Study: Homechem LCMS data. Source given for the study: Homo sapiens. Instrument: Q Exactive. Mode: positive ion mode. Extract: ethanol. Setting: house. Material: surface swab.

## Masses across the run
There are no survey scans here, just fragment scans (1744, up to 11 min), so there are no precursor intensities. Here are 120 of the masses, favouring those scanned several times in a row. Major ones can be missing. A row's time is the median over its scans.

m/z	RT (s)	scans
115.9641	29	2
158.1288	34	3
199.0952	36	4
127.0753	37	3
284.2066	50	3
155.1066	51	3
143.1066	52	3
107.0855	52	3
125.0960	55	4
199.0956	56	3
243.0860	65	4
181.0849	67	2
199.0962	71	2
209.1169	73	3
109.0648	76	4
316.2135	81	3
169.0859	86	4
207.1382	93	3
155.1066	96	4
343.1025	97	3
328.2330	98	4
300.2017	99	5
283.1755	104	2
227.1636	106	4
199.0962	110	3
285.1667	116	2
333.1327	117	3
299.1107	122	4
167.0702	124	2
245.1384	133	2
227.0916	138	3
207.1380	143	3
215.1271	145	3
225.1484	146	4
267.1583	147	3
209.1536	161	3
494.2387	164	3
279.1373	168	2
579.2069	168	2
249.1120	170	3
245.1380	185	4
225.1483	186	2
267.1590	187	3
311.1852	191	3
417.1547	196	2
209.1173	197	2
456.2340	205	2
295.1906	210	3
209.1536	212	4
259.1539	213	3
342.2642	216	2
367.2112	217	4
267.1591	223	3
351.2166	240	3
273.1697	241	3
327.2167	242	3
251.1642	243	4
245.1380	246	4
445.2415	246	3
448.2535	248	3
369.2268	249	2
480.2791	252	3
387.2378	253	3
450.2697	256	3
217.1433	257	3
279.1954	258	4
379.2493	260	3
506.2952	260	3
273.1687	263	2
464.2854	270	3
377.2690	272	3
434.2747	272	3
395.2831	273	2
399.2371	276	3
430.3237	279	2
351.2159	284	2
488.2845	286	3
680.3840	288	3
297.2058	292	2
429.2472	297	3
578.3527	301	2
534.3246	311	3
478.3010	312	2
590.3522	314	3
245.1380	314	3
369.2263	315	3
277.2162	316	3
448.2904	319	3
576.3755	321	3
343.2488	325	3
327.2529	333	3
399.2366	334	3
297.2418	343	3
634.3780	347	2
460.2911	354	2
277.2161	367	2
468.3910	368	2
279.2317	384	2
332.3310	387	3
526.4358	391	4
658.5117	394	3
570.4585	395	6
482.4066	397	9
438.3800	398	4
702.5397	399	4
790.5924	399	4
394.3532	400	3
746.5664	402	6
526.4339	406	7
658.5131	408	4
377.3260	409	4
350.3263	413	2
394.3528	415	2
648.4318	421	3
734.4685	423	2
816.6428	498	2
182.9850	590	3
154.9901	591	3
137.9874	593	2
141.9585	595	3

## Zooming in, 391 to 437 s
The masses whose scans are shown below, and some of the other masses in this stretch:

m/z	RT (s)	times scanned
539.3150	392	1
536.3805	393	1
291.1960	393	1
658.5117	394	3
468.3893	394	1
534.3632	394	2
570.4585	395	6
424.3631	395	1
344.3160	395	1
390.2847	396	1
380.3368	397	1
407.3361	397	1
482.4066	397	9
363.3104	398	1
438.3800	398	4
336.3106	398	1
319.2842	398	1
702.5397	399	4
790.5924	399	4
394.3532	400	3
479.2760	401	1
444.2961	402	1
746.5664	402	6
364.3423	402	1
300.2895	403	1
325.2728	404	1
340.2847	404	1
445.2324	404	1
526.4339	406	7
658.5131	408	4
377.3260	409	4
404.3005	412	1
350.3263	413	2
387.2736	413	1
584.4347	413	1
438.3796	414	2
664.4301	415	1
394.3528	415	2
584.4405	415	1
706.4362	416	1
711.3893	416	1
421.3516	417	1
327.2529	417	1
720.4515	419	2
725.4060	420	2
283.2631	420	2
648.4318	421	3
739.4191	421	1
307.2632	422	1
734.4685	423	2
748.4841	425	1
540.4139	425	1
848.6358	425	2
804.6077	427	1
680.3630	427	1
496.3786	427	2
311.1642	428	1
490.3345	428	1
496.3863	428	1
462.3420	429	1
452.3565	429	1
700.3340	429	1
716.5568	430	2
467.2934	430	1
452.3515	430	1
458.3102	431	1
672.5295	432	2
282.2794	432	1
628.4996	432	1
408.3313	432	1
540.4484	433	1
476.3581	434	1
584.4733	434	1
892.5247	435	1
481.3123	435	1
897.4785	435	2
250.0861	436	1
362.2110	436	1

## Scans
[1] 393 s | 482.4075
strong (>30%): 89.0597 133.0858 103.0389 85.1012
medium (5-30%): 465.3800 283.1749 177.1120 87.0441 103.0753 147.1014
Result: Ion C25H56NO7+, likely [M+NH4]+ of C25H52O7; structure open. Confidence 0.96.
Fragment ions: m/z 85.1012 C6H13+ | m/z 87.0441 C4H7O2+ | m/z 103.0389 C4H7O3+ | m/z 103.0753 C5H11O2+ | m/z 147.1014 C7H15O3+ | m/z 283.1749 C12H27O7+ | m/z 465.3800 C25H53O7+ (loss of NH3)

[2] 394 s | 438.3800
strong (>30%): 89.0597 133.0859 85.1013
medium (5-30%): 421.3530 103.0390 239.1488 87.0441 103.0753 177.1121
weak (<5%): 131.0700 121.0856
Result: Ion C23H52NO6+, likely [M+NH4]+ of C23H48O6; structure open. Confidence 0.96. Likely class: Organooxygen compounds.
Fragment ions: m/z 85.1013 C6H13+ | m/z 87.0441 C4H7O2+ | m/z 103.0390 C4H7O3+ | m/z 103.0753 C5H11O2+ | m/z 121.0856 C5H13O3+ | m/z 131.0700 C6H11O3+ | m/z 239.1488 C10H23O6+ | m/z 421.3530 C23H49O6+ (loss of NH3)

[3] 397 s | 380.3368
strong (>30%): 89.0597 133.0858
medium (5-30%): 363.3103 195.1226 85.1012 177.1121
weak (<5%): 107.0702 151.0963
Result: Likely 3,6,9,12-Tetraoxatetracosan-1-ol, CCCCCCCCCCCCOCCOCCOCCOCCO or a close isomer (C20H42O5, [M+NH4]+). Confidence 0.83. Likely class: Organooxygen compounds.
Fragment ions: m/z 85.1012 C6H13+ | m/z 107.0702 C4H11O3+ | m/z 151.0963 C6H15O4+ | m/z 195.1226 C8H19O5+ | m/z 363.3103 C20H43O5+ (loss of NH3)

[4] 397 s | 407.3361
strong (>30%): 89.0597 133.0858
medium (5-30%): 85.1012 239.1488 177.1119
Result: Level 2: Laureth-5 | C22H46O6 | [M+H]+ | CCCCCCCCCCCCOCCOCCOCCOCCOCCO Branching and double-bond position are not determined by this spectrum. Class: Organooxygen compounds.
Fragment ions: m/z 85.1012 C6H13+ | m/z 239.1488 C10H23O6+

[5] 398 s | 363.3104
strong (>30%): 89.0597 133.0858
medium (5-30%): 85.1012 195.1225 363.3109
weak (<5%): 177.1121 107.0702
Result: Elutes with scan 3, and the two masses fit one molecule, C20H42O5, as [M+NH4]+ there and [M+H]+ here. That would make the ion C20H43O5+.
Fragment ions: m/z 85.1012 C6H13+ | m/z 107.0702 C4H11O3+ | m/z 195.1225 C8H19O5+ | m/z 363.3109 C20H43O5+ precursor

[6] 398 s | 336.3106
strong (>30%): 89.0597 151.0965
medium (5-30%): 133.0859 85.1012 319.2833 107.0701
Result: Likely Triethylene Glycol Monododecyl Ether, CCCCCCCCCCCCOCCOCCOCCO or a close isomer (C18H38O4, [M+NH4]+). Confidence 0.72. Likely class: Organooxygen compounds.
Fragment ions: m/z 85.1012 C6H13+ | m/z 107.0701 C4H11O3+ | m/z 151.0965 C6H15O4+ | m/z 319.2833 C18H39O4+ (loss of NH3)

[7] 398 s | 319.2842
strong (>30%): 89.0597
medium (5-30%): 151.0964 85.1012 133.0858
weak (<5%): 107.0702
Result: Comes out with scan 6, and the two masses fit one molecule, C18H38O4, as [M+NH4]+ there and [M+H]+ here. Level 3: C18H38O4 | [M+H]+ | Triethylene Glycol Monododecyl Ether or isomer | C(CCCCCCCCC)CCOCCOCCOCCO The spectrum does not place double bonds or branches.
Fragment ions: m/z 85.1012 C6H13+ | m/z 107.0702 C4H11O3+ | m/z 151.0964 C6H15O4+

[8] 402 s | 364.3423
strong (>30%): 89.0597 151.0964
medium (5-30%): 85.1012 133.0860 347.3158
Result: [M+NH4]+ of C20H42O4; a weak lead is 2-[2-(2-tetradecoxyethoxy)ethoxy]ethanol, CCCCCCCCCCCCCCOCCOCCOCCO or something close to it. Confidence 0.61. Likely class: Organooxygen compounds.
Fragment ions: m/z 85.1012 C6H13+ | m/z 151.0964 C6H15O4+ | m/z 347.3158 C20H43O4+ (loss of NH3)

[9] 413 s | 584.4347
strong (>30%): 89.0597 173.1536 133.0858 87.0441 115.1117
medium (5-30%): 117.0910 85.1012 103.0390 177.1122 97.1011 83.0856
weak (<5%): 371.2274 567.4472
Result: Ion C29H62NO10+, likely [M+NH4]+ of C29H58O10; structure open. This scan alone may not settle the call. Confidence 0.80.
Structure candidates for C29H58O10 [M+NH4]+, most likely first: CCCCCCCCCCCOCCOCCOCCOCCOCCOCCOCCOCCC(=O)OC (in silico), p=0.07 | CCCCCCCCCCCOCCOCCOCCOCCOCCOCCOCCOCCOC(C)=O (in silico), p=0.05 | other, p=0.88
Fragment ions: m/z 83.0856 C6H11+ | m/z 85.1012 C6H13+ | m/z 87.0441 C4H7O2+ | m/z 89.0597 C4H9O2+ | m/z 97.1011 C7H13+ | m/z 103.0390 C4H7O3+ | m/z 115.1117 C7H15O+ | m/z 117.0910 C6H13O2+ | m/z 133.0858 C6H13O3+ | m/z 173.1536 C10H21O2+ | m/z 177.1122 C8H17O4+ | m/z 371.2274 C16H35O9+

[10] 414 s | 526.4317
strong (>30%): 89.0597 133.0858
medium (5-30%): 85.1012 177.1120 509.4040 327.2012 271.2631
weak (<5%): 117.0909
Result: Ion C27H60NO8+, likely [M+NH4]+ of C27H56O8; structure open. Confidence 0.96. Likely class: Organooxygen compounds.
Structure candidates for C27H56O8 [M+NH4]+, most likely first: CCCCCCCCCCCCCOCCOCCOCCOCCOCCOCCOCCO, p=0.19 | CCCCCCCCCCCC(C)OCCOCCOCCOCCOCCOCCOCCO (in silico), p=0.10 | other, p=0.71
Fragment ions: m/z 85.1012 C6H13+ | m/z 117.0909 C6H13O2+ | m/z 271.2631 C17H35O2+ | m/z 327.2012 C14H31O8+ | m/z 509.4040 C27H57O8+ (loss of NH3)

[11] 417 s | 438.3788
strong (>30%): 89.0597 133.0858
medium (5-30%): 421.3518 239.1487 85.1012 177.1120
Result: Ion C23H52NO6+, likely [M+NH4]+ of C23H48O6; structure open. Confidence 0.99. Likely class: Organooxygen compounds.
Fragment ions: m/z 85.1012 C6H13+ | m/z 239.1487 C10H23O6+ | m/z 421.3518 C23H49O6+ (loss of NH3)

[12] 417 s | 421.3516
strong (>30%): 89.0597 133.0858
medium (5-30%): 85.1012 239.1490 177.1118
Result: Comes out with scan 11, and together they fit one molecule, C23H48O6, as [M+NH4]+ there and [M+H]+ here. So this ion is probably C23H49O6+.
Fragment ions: m/z 85.1012 C6H13+ | m/z 239.1490 C10H23O6+

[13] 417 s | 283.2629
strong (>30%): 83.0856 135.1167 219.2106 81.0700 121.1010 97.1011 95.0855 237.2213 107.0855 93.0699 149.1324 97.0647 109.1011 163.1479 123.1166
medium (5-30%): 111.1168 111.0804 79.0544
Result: Tentative: FA 18:1 (C18H34O2, [M+H]+). (fatty acid).
Fragment ions: m/z 79.0544 C6H7+ | m/z 81.0700 C6H9+ | m/z 83.0856 C6H11+ | m/z 93.0699 C7H9+ | m/z 95.0855 C7H11+ | m/z 97.0647 C6H9O+ | m/z 97.1011 C7H13+ | m/z 107.0855 C8H11+ | m/z 109.1011 C8H13+ | m/z 111.0804 C7H11O+ | m/z 111.1168 C8H15+ | m/z 121.1010 C9H13+ | m/z 123.1166 C9H15+ | m/z 135.1167 C10H15+ | m/z 149.1324 C11H17+ | m/z 219.2106 C16H27+

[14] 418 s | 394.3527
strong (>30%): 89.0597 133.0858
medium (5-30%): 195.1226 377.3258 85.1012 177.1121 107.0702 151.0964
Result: Ion C21H48NO5+, likely [M+NH4]+ of C21H44O5; structure open. Confidence 0.95. Likely class: Organooxygen compounds.
Structure candidates for C21H44O5 [M+NH4]+, most likely first: 2-[2-[2-(2-tridecoxyethoxy)ethoxy]ethoxy]ethanol, CCCCCCCCCCCCCOCCOCCOCCOCCO, p=0.13 | 2-[2-[2-(2-tridecan-7-yloxyethoxy)ethoxy]ethoxy]ethanol, CCCCCCC(CCCCCC)OCCOCCOCCOCCO, p=0.06 | CCCCCCCCCCCC(C)OCCOCCOCCOCCO (in silico), p=0.04 | other, p=0.77
Fragment ions: m/z 85.1012 C6H13+ | m/z 107.0702 C4H11O3+ | m/z 151.0964 C6H15O4+ | m/z 195.1226 C8H19O5+ | m/z 377.3258 C21H45O5+ (loss of NH3)

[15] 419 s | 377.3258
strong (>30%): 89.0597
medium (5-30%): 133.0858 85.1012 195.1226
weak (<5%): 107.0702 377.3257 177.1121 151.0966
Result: Ion formula C21H45O5+; adduct and structure open. Confidence 1.00. Likely class: Organooxygen compounds.
Fragment ions: m/z 85.1012 C6H13+ | m/z 107.0702 C4H11O3+ | m/z 151.0966 C6H15O4+ | m/z 195.1226 C8H19O5+ | m/z 377.3257 C21H45O5+ precursor

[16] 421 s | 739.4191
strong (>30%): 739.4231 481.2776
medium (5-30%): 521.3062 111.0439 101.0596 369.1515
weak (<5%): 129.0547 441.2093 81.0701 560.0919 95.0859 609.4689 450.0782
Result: Fragments with one fitting formula: 129.0547 C6H9O3+, 111.0439 C6H7O2+, 101.0596 C5H9O2+, 95.0859 C7H11+, 81.0701 C6H9+. No formula scored well. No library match.

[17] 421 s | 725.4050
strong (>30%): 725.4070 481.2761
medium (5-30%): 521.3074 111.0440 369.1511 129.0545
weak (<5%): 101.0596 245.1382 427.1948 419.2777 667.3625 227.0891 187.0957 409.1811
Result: Ion C36H62NaO13+, likely [M+Na]+ of C36H62O13; structure open. Another ion of the same compound would help confirm this. Confidence 0.84.
Fragment ions: m/z 101.0596 C5H9O2+ | m/z 111.0440 C6H7O2+ | m/z 129.0545 C6H9O3+ | m/z 187.0957 C9H15O4+ | m/z 227.0891 C9H16NaO5+ | m/z 245.1382 C12H21O5+ | m/z 369.1511 C16H26NaO8+ | m/z 409.1811 C19H30NaO8+ | m/z 481.2761 C24H42NaO8+ | m/z 521.3074 C27H46NaO8+ | m/z 725.4070 C36H62NaO13+ precursor

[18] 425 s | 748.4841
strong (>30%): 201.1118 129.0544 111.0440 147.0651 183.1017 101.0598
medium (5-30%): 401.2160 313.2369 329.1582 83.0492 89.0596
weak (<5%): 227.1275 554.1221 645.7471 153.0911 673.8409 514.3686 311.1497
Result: Ion C38H70NO13+, likely [M+NH4]+ of C38H66O13; structure open. Confidence 0.79.
Fragment ions: m/z 83.0492 C5H7O+ | m/z 89.0596 C4H9O2+ | m/z 101.0598 C5H9O2+ | m/z 111.0440 C6H7O2+ | m/z 129.0544 C6H9O3+ | m/z 147.0651 C6H11O4+ | m/z 153.0911 C9H13O2+ | m/z 183.1017 C10H15O3+ | m/z 201.1118 C10H17O4+ | m/z 227.1275 C12H19O4+ | m/z 311.1497 C16H23O6+ | m/z 313.2369 C18H33O4+ | m/z 329.1582 C16H25O7+ | m/z 401.2160 C20H33O8+

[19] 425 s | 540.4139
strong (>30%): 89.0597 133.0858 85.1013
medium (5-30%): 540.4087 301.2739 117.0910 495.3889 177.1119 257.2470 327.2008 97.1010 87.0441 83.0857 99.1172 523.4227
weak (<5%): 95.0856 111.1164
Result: Fragments with one fitting formula: 133.0858 C6H13O3+, 117.0910 C6H13O2+, 99.1172 C7H15+, 97.1010 C7H13+, 89.0597 C4H9O2+, 87.0441 C4H7O2+, 85.1013 C6H13+, 83.0857 C6H11+. Often a marker: 133.0858 (polyethylene glycol unit), 89.0597 (polyethylene glycol unit); isomers are possible. No formula scored well. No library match.

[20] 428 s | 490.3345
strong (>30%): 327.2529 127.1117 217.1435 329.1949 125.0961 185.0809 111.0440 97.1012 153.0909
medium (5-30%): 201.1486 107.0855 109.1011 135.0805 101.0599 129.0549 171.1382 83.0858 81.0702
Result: Tentative composition C23H49NNaO8+. Another ion of the same compound would help confirm this. Confidence 0.54.
Fragment ions: m/z 81.0702 C6H9+ | m/z 83.0858 C6H11+ | m/z 97.1012 C7H13+ | m/z 101.0599 C5H9O2+ | m/z 107.0855 C8H11+ | m/z 109.1011 C8H13+ | m/z 111.0440 C6H7O2+ | m/z 127.1117 C8H15O+ | m/z 129.0549 C6H9O3+ | m/z 153.0909 C9H13O2+ | m/z 171.1382 C10H19O2+ | m/z 185.0809 C9H13O4+ | m/z 201.1486 C11H21O3+ | m/z 217.1435 C11H21O4+ | m/z 329.1949 C15H30NaO6+

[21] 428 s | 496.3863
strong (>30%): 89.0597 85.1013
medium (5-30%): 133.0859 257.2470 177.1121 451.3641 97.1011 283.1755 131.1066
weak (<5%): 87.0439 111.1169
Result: Ion C25H54NO8+, likely [M+NH4]+ of C25H50O8; structure open. Confidence 0.74. Likely class: Carboxylic acids and derivatives.
Structure candidates for C25H50O8 [M+NH4]+, most likely first: CCCCCCCCCCCCOCCOCCOCCOCCOCCOCCOC=O (in silico), p=0.16 | other, p=0.84
Fragment ions: m/z 85.1013 C6H13+ | m/z 87.0439 C4H7O2+ | m/z 89.0597 C4H9O2+ | m/z 97.1011 C7H13+ | m/z 111.1169 C8H15+ | m/z 131.1066 C7H15O2+ | m/z 133.0859 C6H13O3+ | m/z 177.1121 C8H17O4+ | m/z 257.2470 C16H33O2+ | m/z 283.1755 C12H27O7+ | m/z 451.3641 C24H51O7+ (loss of CH3NO)

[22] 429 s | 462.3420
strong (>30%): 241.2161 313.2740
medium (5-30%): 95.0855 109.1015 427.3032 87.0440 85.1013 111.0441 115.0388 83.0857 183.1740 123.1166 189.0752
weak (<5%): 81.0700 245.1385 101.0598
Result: Tentative composition C24H48NO7+.
Fragment ions: m/z 81.0700 C6H9+ | m/z 83.0857 C6H11+ | m/z 85.1013 C6H13+ | m/z 87.0440 C4H7O2+ | m/z 95.0855 C7H11+ | m/z 101.0598 C5H9O2+ | m/z 109.1015 C8H13+ | m/z 111.0441 C6H7O2+ | m/z 115.0388 C5H7O3+ | m/z 123.1166 C9H15+ | m/z 183.1740 C12H23O+ | m/z 189.0752 C8H13O5+ | m/z 241.2161 C15H29O2+ | m/z 245.1385 C12H21O5+ | m/z 313.2740 C19H37O3+ | m/z 427.3032 C24H43O6+ (loss of H2O + NH3)

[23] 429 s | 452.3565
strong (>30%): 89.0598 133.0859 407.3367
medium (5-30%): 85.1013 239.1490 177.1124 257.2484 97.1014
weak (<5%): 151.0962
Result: Ion C23H50NO7+, likely [M+NH4]+ of C23H46O7; structure open. Confidence 0.75. Likely class: Carboxylic acids and derivatives.
Fragment ions: m/z 85.1013 C6H13+ | m/z 89.0598 C4H9O2+ | m/z 97.1014 C7H13+ | m/z 133.0859 C6H13O3+ | m/z 151.0962 C6H15O4+ | m/z 177.1124 C8H17O4+ | m/z 239.1490 C10H23O6+ | m/z 257.2484 C16H33O2+ | m/z 407.3367 C22H47O6+ (loss of CH3NO)

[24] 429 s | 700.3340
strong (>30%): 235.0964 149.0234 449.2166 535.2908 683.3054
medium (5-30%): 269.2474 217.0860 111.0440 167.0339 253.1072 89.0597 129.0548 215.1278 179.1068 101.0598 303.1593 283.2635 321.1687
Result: Mass differences fit NH3 to 683.3054. Fragments with one fitting formula: 129.0548 C6H9O3+, 111.0440 C6H7O2+, 101.0598 C5H9O2+, 89.0597 C4H9O2+. Tentative formulas, best first: C37H50NO12+, score 0.33. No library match.

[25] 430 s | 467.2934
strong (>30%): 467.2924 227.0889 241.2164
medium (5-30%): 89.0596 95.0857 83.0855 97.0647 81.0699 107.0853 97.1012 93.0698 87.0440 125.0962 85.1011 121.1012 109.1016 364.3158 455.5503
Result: Fragments with one fitting formula: 121.1012 C9H13+, 109.1016 C8H13+, 107.0853 C8H11+, 97.1012 C7H13+, 97.0647 C6H9O+, 95.0857 C7H11+, 93.0698 C7H9+, 89.0596 C4H9O2+, 87.0440 C4H7O2+, 85.1011 C6H13+, 83.0855 C6H11+, 81.0699 C6H9+. Often a marker: 89.0596 (polyethylene glycol unit); isomers are possible. No formula scored well. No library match.

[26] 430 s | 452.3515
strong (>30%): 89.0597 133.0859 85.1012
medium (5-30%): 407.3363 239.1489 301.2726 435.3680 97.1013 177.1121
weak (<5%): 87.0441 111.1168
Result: Fragments with one fitting formula: 133.0859 C6H13O3+, 97.1013 C7H13+, 89.0597 C4H9O2+, 85.1012 C6H13+. Often a marker: 133.0859 (polyethylene glycol unit), 89.0597 (polyethylene glycol unit); isomers are possible. No formula scored well. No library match.

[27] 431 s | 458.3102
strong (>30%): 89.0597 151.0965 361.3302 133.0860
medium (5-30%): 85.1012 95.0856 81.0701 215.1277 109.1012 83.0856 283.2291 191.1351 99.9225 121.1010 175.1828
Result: Fragments with one fitting formula: 133.0860 C6H13O3+, 121.1010 C9H13+, 109.1012 C8H13+, 95.0856 C7H11+, 89.0597 C4H9O2+, 85.1012 C6H13+, 83.0856 C6H11+, 81.0701 C6H9+. Often a marker: 133.0860 (polyethylene glycol unit), 89.0597 (polyethylene glycol unit); isomers are possible. No formula scored well. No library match.

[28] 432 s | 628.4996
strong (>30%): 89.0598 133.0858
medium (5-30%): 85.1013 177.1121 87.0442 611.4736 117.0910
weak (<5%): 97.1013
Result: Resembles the [M+NH4]+ spectrum of Polidocanol (CCCCCCCCCCCCOCCOCCOCCOCCOCCOCCOCCOCCOCCO, m/z 600.4681); the precursor differs by +C2H4. Likely C32H66O10, observed as [M+NH4]+. Probably C2H4 more (chain two carbons longer, or two methyls); the site is not known. Treat the relationship as a lead only.
Fragment ions: m/z 85.1013 C6H13+ | m/z 87.0442 C4H7O2+ | m/z 89.0598 C4H9O2+ | m/z 97.1013 C7H13+ | m/z 117.0910 C6H13O2+ | m/z 133.0858 C6H13O3+ | m/z 177.1121 C8H17O4+ | m/z 611.4736 C32H67O10+ (loss of NH3)

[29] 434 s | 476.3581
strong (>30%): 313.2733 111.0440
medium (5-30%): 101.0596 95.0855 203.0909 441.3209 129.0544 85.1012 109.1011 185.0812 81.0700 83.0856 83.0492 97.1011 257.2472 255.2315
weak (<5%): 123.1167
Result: Tentative composition C25H50NO7+.
Fragment ions: m/z 81.0700 C6H9+ | m/z 83.0492 C5H7O+ | m/z 83.0856 C6H11+ | m/z 85.1012 C6H13+ | m/z 95.0855 C7H11+ | m/z 97.1011 C7H13+ | m/z 101.0596 C5H9O2+ | m/z 109.1011 C8H13+ | m/z 111.0440 C6H7O2+ | m/z 123.1167 C9H15+ | m/z 129.0544 C6H9O3+ | m/z 185.0812 C9H13O4+ | m/z 203.0909 C9H15O5+ | m/z 255.2315 C16H31O2+ | m/z 257.2472 C16H33O2+ | m/z 313.2733 C19H37O3+ | m/z 441.3209 C25H45O6+ (loss of H2O + NH3)

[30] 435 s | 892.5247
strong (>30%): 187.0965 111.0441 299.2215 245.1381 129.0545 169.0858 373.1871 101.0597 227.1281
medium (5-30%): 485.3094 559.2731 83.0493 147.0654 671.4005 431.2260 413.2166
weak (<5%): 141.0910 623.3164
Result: Ion C44H78NO17+, likely [M+NH4]+ of C44H74O17; structure open. Confidence 0.86. Likely class: Carboxylic acids and derivatives.
Fragment ions: m/z 83.0493 C5H7O+ | m/z 101.0597 C5H9O2+ | m/z 111.0441 C6H7O2+ | m/z 129.0545 C6H9O3+ | m/z 141.0910 C8H13O2+ | m/z 147.0654 C6H11O4+ | m/z 169.0858 C9H13O3+ | m/z 187.0965 C9H15O4+ | m/z 227.1281 C12H19O4+ | m/z 245.1381 C12H21O5+ | m/z 299.2215 C17H31O4+ | m/z 373.1871 C18H29O8+ | m/z 413.2166 C21H33O8+ | m/z 431.2260 C21H35O9+ | m/z 485.3094 C26H45O8+ | m/z 559.2731 C27H43O12+ | m/z 671.4005 C35H59O12+

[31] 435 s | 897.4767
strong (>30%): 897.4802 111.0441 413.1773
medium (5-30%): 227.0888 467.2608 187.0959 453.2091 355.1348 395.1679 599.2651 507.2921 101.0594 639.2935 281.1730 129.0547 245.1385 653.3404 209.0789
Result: Comes out with scan 30, and together they fit one molecule, C44H74O17, as [M+NH4]+ there and [M+Na]+ here. The ion is then C44H74NaO17+.
Fragment ions: m/z 101.0594 C5H9O2+ | m/z 111.0441 C6H7O2+ | m/z 129.0547 C6H9O3+ | m/z 187.0959 C9H15O4+ | m/z 209.0789 C9H14NaO4+ | m/z 227.0888 C9H16NaO5+ | m/z 245.1385 C12H21O5+ | m/z 281.1730 C14H26NaO4+ | m/z 355.1348 C15H24NaO8+ | m/z 395.1679 C18H28NaO8+ | m/z 413.1773 C18H30NaO9+ | m/z 453.2091 C21H34NaO9+ | m/z 467.2608 C23H40NaO8+ | m/z 507.2921 C26H44NaO8+ | m/z 599.2651 C27H44NaO13+ | m/z 653.3404 C30H53O15+ | m/z 897.4802 C44H74NaO17+ precursor

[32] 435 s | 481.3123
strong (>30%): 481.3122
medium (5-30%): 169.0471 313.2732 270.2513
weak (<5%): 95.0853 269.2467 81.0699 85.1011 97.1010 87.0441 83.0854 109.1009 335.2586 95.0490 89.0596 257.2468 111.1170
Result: Tentative composition C25H46NaO7+.
Fragment ions: m/z 81.0699 C6H9+ | m/z 83.0854 C6H11+ | m/z 85.1011 C6H13+ | m/z 87.0441 C4H7O2+ | m/z 95.0490 C6H7O+ | m/z 95.0853 C7H11+ | m/z 97.1010 C7H13+ | m/z 109.1009 C8H13+ | m/z 111.1170 C8H15+ | m/z 169.0471 C6H10NaO4+ | m/z 257.2468 C16H33O2+ | m/z 269.2467 C17H33O2+ | m/z 313.2732 C19H37O3+ | m/z 335.2586 C21H35O3+ | m/z 481.3122 C25H46NaO7+ precursor

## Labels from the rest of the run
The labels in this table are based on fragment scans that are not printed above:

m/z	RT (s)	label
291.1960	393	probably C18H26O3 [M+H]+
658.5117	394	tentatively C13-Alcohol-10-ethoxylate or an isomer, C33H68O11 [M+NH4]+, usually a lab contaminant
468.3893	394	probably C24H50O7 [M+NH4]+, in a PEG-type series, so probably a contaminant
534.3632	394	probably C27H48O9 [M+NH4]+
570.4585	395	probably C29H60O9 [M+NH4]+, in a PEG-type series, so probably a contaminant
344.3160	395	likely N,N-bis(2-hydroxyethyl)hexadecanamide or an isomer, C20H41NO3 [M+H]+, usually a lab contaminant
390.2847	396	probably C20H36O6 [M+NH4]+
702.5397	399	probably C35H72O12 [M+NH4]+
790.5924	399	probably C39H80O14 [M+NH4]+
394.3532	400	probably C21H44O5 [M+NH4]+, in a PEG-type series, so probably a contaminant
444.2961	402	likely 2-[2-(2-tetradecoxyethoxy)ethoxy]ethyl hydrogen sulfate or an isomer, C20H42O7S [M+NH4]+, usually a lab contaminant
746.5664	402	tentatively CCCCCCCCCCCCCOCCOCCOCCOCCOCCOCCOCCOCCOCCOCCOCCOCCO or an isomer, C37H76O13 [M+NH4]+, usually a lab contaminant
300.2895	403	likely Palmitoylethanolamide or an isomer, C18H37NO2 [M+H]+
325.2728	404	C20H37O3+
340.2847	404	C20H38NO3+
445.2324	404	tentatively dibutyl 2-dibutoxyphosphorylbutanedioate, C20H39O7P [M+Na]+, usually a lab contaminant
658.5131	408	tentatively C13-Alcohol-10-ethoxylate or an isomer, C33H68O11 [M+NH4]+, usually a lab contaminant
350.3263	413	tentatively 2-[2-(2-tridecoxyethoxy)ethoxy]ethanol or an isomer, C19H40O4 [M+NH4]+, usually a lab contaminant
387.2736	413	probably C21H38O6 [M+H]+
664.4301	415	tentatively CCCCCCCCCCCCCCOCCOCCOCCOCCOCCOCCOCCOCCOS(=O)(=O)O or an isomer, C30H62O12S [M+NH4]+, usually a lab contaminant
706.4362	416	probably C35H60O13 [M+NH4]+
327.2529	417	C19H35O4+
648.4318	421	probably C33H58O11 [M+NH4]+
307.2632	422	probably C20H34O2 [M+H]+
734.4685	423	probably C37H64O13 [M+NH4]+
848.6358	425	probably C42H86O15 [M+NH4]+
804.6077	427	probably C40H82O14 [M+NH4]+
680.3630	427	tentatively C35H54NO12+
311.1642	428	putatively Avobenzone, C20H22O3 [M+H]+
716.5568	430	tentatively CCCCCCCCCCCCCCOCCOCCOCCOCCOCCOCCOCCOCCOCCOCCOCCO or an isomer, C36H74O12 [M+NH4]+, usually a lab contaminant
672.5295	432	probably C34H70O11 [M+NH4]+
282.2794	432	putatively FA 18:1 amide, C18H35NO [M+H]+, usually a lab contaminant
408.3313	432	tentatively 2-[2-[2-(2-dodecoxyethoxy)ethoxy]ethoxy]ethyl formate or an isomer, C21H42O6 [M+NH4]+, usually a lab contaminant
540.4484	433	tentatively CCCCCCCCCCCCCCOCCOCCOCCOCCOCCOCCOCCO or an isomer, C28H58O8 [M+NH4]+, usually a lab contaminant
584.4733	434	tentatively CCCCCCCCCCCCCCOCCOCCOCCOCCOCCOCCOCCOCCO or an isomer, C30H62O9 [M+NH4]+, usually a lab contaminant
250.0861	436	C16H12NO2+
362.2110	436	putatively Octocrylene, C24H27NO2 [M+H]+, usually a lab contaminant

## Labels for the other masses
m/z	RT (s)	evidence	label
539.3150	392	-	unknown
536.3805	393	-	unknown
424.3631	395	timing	probably [M+NH4]+ of the molecule that gives 407.3361 (putatively Laureth-5 or an isomer), usually a lab contaminant
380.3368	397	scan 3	likely 3,6,9,12-Tetraoxatetracosan-1-ol or an isomer, C20H42O5 [M+NH4]+, usually a lab contaminant
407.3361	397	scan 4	putatively Laureth-5 or an isomer, C22H46O6 [M+H]+, usually a lab contaminant
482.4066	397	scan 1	probably C25H52O7 [M+NH4]+, in a PEG-type series, so probably a contaminant
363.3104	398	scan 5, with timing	probably [M+H]+ of the molecule that gives 380.3368 (likely 3,6,9,12-Tetraoxatetracosan-1-ol or an isomer), usually a lab contaminant
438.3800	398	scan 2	probably C23H48O6 [M+NH4]+, in a PEG-type series, so probably a contaminant
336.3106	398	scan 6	likely Triethylene Glycol Monododecyl Ether or an isomer, C18H38O4 [M+NH4]+, usually a lab contaminant
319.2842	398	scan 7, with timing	probably [M+H]+ of the molecule that gives 336.3106 (likely Triethylene Glycol Monododecyl Ether or an isomer), usually a lab contaminant
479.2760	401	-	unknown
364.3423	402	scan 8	tentatively 2-[2-(2-tetradecoxyethoxy)ethoxy]ethanol or an isomer, C20H42O4 [M+NH4]+, usually a lab contaminant
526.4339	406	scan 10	probably C27H56O8 [M+NH4]+, in a PEG-type series, so probably a contaminant
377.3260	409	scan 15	C21H45O5+
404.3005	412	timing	probably [M+NH4]+ of the molecule that gives 387.2736 (C21H38O6)
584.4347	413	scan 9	probably C29H58O10 [M+NH4]+
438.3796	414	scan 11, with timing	probably [M+NH4]+ of the molecule that gives 421.3516 (C23H48O6)
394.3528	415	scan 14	probably C21H44O5 [M+NH4]+, in a PEG-type series, so probably a contaminant
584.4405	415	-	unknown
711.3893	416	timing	probably [M+Na]+ of the molecule that gives 706.4362 (C35H60O13)
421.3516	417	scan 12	probably C23H48O6 [M+H]+
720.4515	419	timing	probably [M+NH4]+ of the molecule that gives 725.4060 (C36H62O13)
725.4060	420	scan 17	probably C36H62O13 [M+Na]+
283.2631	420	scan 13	tentatively FA 18:1 or an isomer, C18H34O2 [M+H]+
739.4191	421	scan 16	unknown
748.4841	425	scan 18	probably C38H66O13 [M+NH4]+
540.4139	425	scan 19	unknown
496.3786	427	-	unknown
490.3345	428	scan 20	tentatively C23H49NNaO8+
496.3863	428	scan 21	probably C25H50O8 [M+NH4]+
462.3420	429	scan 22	tentatively C24H48NO7+
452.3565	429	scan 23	probably C23H46O7 [M+NH4]+
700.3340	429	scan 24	unknown
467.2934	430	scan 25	unknown
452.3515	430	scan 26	unknown
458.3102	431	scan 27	unknown
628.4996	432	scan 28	probably C32H66O10 [M+NH4]+, in a PEG-type series, so probably a contaminant
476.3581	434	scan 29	tentatively C25H50NO7+
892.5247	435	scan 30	probably C44H74O17 [M+NH4]+
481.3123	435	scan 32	tentatively C25H46NaO7+
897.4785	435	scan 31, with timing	probably [M+Na]+ of the molecule that gives 892.5247 (C44H74O17)

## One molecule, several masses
- At 397 s, 2 masses probably come from one molecule, likely 3,6,9,12-Tetraoxatetracosan-1-ol or an isomer (C20H42O5), usually a lab contaminant: 380.3368 [M+NH4]+ and 363.3104 [M+H]+.
- At 397 s, 2 masses probably come from one molecule, putatively Laureth-5 or an isomer (C22H46O6), usually a lab contaminant: 407.3361 [M+H]+ and 424.3631 [M+NH4]+.
- At 398 s, 2 masses probably come from one molecule, likely Triethylene Glycol Monododecyl Ether or an isomer (C18H38O4), usually a lab contaminant: 336.3106 [M+NH4]+ and 319.2842 [M+H]+.
- At 413 s, 2 masses probably come from one molecule, C21H38O6: 387.2736 [M+H]+ and 404.3005 [M+NH4]+.
- At 416 s, 2 masses probably come from one molecule, C35H60O13: 706.4362 [M+NH4]+ and 711.3893 [M+Na]+.
- At 417 s, 2 masses probably come from one molecule, C23H48O6: 421.3516 [M+H]+ and 438.3796 [M+NH4]+.
- At 420 s, 2 masses probably come from one molecule, C36H62O13: 725.4060 [M+Na]+ and 720.4515 [M+NH4]+.
- At 435 s, 2 masses probably come from one molecule, C44H74O17: 892.5247 [M+NH4]+ and 897.4785 [M+Na]+.